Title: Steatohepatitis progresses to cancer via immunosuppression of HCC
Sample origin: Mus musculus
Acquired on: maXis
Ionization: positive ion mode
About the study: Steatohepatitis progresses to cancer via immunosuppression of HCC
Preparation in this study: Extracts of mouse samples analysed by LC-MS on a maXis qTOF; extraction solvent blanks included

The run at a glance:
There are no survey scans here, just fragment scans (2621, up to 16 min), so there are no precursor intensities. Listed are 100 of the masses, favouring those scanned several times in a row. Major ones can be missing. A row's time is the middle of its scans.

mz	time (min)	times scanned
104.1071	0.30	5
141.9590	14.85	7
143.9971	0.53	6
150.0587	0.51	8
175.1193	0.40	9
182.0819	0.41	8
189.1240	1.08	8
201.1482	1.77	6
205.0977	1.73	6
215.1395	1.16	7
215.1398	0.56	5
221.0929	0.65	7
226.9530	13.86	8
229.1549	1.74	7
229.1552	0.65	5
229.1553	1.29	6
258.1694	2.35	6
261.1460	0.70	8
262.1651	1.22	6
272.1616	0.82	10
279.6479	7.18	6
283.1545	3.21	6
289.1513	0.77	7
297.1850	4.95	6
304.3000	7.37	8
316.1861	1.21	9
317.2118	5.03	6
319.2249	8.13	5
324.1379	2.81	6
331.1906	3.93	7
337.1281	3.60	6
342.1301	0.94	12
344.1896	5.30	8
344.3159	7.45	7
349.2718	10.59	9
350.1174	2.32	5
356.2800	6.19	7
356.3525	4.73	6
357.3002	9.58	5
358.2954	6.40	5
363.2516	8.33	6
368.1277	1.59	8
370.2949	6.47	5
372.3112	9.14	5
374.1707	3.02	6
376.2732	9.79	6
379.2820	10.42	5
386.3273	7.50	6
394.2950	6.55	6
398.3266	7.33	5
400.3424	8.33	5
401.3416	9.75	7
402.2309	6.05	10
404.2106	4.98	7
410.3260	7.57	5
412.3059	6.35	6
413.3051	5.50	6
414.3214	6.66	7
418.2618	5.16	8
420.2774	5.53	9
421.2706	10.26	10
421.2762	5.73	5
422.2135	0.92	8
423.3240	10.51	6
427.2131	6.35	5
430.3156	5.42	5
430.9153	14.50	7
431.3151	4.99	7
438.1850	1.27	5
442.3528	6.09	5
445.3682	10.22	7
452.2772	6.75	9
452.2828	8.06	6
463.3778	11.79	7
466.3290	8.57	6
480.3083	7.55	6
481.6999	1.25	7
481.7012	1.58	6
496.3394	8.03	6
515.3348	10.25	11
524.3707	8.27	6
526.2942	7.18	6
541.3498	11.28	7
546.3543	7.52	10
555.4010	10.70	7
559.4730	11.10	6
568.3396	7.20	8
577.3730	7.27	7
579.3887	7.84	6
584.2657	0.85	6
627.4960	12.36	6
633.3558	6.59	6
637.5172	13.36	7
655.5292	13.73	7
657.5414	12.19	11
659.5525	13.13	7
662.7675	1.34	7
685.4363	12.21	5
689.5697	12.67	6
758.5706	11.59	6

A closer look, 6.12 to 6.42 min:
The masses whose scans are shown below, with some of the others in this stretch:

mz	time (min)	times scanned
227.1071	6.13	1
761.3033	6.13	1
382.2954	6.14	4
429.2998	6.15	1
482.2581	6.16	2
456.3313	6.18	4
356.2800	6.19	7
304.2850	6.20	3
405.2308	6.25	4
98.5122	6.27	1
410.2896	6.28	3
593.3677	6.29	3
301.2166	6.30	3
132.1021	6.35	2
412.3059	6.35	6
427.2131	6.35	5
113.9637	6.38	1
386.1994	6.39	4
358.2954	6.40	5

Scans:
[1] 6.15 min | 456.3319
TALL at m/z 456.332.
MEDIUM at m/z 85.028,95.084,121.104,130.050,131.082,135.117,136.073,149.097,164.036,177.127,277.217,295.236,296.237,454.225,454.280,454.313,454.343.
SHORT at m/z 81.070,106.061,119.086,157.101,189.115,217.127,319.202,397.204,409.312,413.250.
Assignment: Tentatively the lipid CAR 18:2;O2 (C25H45NO6, [M+H]+). A better scan would help confirm this.
Peak formulas, by exact mass: 81.070: C6H9+ | 85.028: C4H5O2+ | 119.086: C9H11+ | 130.050: C5H8NO3+ | 135.117: C10H15+ | 149.097: C10H13O+ | 157.101: C12H13+ | 164.036: C8H6NO3+ | 177.127: C12H17O+ | 277.217: C18H29O2+ loss of C7H17NO4 | 456.332: C25H46NO6+ (precursor)

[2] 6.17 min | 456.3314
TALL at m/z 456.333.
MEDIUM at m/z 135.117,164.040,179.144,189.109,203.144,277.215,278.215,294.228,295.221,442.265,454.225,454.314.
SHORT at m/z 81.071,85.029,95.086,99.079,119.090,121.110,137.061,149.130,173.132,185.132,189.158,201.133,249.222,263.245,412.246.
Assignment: Ion formula probably C25H46NO6+. A better scan would help confirm this.

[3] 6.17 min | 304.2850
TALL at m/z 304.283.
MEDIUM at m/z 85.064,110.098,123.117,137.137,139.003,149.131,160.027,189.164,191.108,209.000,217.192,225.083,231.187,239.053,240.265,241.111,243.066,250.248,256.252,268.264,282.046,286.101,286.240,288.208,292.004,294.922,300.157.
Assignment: Ion formula probably C17H38NO3+. A better scan would help confirm this.

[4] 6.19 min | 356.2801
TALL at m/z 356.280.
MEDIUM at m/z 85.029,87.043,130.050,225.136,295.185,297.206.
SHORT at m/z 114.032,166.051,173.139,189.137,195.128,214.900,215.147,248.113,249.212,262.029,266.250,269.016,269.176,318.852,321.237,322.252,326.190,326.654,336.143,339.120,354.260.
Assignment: Ion formula probably C20H38NO4+.

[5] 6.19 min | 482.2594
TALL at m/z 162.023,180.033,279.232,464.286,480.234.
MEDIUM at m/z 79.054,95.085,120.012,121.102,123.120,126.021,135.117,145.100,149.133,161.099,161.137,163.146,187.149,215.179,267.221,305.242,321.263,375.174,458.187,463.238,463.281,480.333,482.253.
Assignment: Ion formula probably C21H40NO11+. This spectrum alone may not be enough to confirm it. Some main peaks are unassigned, so the spectrum may be mixed.

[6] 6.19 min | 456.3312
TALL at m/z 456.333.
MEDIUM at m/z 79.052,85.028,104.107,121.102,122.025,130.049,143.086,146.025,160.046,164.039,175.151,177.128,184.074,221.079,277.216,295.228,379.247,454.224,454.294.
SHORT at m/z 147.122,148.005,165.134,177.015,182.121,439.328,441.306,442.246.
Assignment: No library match. No formula scored well. Fragments with one fitting formula: 143.086 C11H11+, 121.102 C9H13+, 104.107 C5H14NO+.

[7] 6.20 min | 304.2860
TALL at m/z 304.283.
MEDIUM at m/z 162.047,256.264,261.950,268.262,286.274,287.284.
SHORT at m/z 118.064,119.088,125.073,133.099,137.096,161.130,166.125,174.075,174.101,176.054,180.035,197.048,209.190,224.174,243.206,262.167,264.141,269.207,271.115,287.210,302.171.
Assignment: Ion formula C17H38NO3+; adduct and structure open. A better scan would help confirm this.

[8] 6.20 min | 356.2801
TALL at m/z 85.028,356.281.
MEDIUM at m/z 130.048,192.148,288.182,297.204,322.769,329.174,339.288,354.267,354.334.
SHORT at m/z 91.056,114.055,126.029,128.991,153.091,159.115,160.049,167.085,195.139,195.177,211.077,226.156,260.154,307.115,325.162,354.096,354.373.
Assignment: Ion formula probably C20H38NO4+.

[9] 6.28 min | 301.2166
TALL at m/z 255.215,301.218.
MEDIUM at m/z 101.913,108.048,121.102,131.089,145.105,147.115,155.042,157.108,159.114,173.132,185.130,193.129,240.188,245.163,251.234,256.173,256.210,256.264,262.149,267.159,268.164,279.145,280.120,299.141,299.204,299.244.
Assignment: Ion formula probably C20H29O2+.

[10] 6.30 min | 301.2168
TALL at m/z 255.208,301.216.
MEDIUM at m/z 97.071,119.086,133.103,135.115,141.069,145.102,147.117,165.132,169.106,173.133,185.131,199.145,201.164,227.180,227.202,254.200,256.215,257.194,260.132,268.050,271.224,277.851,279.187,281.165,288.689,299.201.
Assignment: Ion formula C20H29O2+; adduct and structure open.

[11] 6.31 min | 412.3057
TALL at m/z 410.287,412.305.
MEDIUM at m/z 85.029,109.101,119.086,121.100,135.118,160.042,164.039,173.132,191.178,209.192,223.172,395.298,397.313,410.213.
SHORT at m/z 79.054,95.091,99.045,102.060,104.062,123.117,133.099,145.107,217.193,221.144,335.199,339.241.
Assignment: Ion formula probably C23H42NO5+.
Peak formulas, by exact mass: 79.054: C6H7+ | 85.029: C4H5O2+ | 99.045: C5H7O2+ | 109.101: C8H13+ | 119.086: C9H11+ | 121.100: C9H13+ | 123.117: C9H15+ | 133.099: C10H13+ | 135.118: C10H15+ | 173.132: C13H17+ | 191.178: C14H23+ | 209.192: C14H25O+ | 217.193: C16H25+ loss of C7H17NO5 | 412.305: C23H42NO5+ (precursor)

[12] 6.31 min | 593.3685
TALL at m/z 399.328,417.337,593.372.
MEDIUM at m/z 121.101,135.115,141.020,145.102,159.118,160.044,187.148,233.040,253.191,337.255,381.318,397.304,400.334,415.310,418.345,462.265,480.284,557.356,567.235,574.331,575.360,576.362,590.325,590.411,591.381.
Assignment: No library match. Tentative formulas, best first: C33H53O9+ 0.71. Under C33H53O9+: assigned ions: 575.360 C33H51O8+, 417.337 C27H45O3+, 399.328 C27H43O2+, 381.318 C27H41O+, 187.148 C14H19+, 159.118 C12H15+, 145.102 C11H13+, 141.020 C6H5O4+, 121.101 C9H13+. Neutral losses: H2O to 575.360, C6H8O6 to 417.337.

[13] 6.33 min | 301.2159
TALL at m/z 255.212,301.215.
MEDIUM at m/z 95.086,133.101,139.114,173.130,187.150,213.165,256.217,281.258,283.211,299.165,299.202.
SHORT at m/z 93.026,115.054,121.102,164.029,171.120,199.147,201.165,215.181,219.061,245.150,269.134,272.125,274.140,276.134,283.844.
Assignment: Ion formula C20H29O2+; adduct and structure open.
Peak formulas, by exact mass: 95.086: C7H11+ | 115.054: C9H7+ loss of C11H22O2 | 121.102: C9H13+ loss of C11H16O2 | 133.101: C10H13+ loss of C10H16O2 | 187.150: C14H19+ loss of C6H10O2 | 199.147: C15H19+ loss of C5H10O2 | 201.165: C15H21+ loss of C5H8O2 | 213.165: C16H21+ loss of C4H8O2 | 215.181: C16H23+ loss of C4H6O2 | 255.212: C19H27+ loss of CH2O2 | 301.215: C20H29O2+ (precursor)

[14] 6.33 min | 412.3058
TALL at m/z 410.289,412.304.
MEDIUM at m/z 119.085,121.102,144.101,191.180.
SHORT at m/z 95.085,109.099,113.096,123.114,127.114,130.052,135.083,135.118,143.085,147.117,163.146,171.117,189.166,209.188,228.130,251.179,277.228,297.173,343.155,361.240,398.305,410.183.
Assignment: Ion formula probably C23H42NO5+.
Peak formulas, by exact mass: 95.085: C7H11+ | 113.096: C7H13O+ | 119.085: C9H11+ | 121.102: C9H13+ | 135.118: C10H15+ | 143.085: C11H11+ | 144.101: C7H14NO2+ | 147.117: C11H15+ | 163.146: C12H19+ | 171.117: C13H15+ | 191.180: C14H23+ | 209.188: C14H25O+ | 412.304: C23H42NO5+ (precursor)

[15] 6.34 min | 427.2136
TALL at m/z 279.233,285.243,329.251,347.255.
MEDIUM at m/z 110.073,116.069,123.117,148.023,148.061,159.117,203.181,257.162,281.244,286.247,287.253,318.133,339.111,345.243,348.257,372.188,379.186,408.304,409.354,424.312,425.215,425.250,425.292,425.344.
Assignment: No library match. No formula scored well. Neutral losses: SO3 to 347.255. Fragments with one fitting formula: 159.117 C12H15+, 123.117 C9H15+, 116.069 C5H10NO2+.

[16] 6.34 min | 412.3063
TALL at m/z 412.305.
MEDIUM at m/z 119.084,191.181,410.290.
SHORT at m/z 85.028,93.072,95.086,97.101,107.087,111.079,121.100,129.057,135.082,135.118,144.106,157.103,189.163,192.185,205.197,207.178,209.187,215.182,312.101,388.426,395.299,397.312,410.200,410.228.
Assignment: Ion formula probably C23H42NO5+.
Peak formulas, by exact mass: 85.028: C4H5O2+ | 95.086: C7H11+ | 97.101: C7H13+ | 111.079: C7H11O+ | 119.084: C9H11+ | 121.100: C9H13+ | 135.118: C10H15+ | 189.163: C14H21+ | 191.181: C14H23+ | 412.305: C23H42NO5+ (precursor)
Possible structures for C23H38O5 [M+NH4]+ (probability): Gemeprost, CCCCC(C)(C)C(O)C=CC1C(O)CC(=O)C1CCCCC=CC(=O)OC, p=19% | CCC(C)C(=O)OC1CC(C)C2(C)CC(C)C(CCC3CC(O)CC(=O)O3)C12, p=5% | not listed, p=76%

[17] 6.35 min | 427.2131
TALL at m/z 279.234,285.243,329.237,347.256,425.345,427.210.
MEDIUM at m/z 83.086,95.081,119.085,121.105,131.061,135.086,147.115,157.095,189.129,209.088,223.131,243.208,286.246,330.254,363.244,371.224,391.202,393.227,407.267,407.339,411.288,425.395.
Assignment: Ion formula probably C20H36NaO6S+. A better scan would help confirm this.
Peak formulas, by exact mass: 83.086: C6H11+ | 119.085: C9H11+ | 279.234: C18H31O2+ loss of C2H5NaO4S | 285.243: C17H33O3+ loss of C3H3NaO3S | 347.256: C20H36NaO3+ loss of SO3 | 393.227: C20H34NaO6+ loss of H2S | 427.210: C20H36NaO6S+ (precursor)

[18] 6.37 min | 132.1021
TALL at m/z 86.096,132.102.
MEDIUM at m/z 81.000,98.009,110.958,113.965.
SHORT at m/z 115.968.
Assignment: [M+H]+ of C6H13NO2; a weak lead is Leucine, CC(C)CC(N)C(=O)O or something close to it. Class: Carboxylic acids and derivatives.
Peak formulas, by exact mass: 86.096: C5H12N+ loss of CH2O2 | 132.102: C6H14NO2+ (precursor)

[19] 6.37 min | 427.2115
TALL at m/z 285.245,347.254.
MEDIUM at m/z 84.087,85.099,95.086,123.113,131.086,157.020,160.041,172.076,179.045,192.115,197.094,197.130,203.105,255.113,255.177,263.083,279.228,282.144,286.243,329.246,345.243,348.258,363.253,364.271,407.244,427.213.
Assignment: Ion formula probably C20H36NaO6S+. A better scan would help confirm this.

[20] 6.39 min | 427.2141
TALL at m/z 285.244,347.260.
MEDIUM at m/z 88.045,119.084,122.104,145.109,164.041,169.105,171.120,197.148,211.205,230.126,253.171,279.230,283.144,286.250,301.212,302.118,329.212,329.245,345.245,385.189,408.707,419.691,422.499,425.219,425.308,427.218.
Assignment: Ion formula probably C20H36NaO6S+. A better scan would help confirm this.
Peak formulas, by exact mass: 169.105: C10H17S+ | 171.120: C10H19S+ | 211.205: C14H27O+ | 285.244: C17H33O3+ loss of C3H3NaO3S | 301.212: C18H30NaO2+ loss of C2H6O4S | 329.245: C20H34NaO2+ loss of H2O4S

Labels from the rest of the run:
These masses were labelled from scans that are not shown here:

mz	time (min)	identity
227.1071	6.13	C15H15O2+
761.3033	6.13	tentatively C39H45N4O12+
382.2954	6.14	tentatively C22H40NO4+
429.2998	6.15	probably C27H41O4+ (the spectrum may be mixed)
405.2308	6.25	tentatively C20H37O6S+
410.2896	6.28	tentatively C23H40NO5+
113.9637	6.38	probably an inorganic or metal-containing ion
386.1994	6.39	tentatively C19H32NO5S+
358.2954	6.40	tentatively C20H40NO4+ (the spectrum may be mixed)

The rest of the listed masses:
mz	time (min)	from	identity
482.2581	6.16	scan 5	tentatively C21H40NO11+ (the spectrum may be mixed)
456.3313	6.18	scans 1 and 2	tentatively CAR 18:2;O2, C25H45NO6 [M+H]+
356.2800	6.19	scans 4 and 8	tentatively C20H38NO4+
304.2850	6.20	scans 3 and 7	tentatively C17H38NO3+
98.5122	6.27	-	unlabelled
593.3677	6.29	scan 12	unlabelled
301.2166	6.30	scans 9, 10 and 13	tentatively C20H29O2+
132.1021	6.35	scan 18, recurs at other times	tentatively Leucine or an isomer, C6H13NO2 [M+H]+ (perhaps background, or a peak's tail)
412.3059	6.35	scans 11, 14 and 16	tentatively C23H42NO5+
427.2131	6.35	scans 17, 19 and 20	tentatively C20H36NaO6S+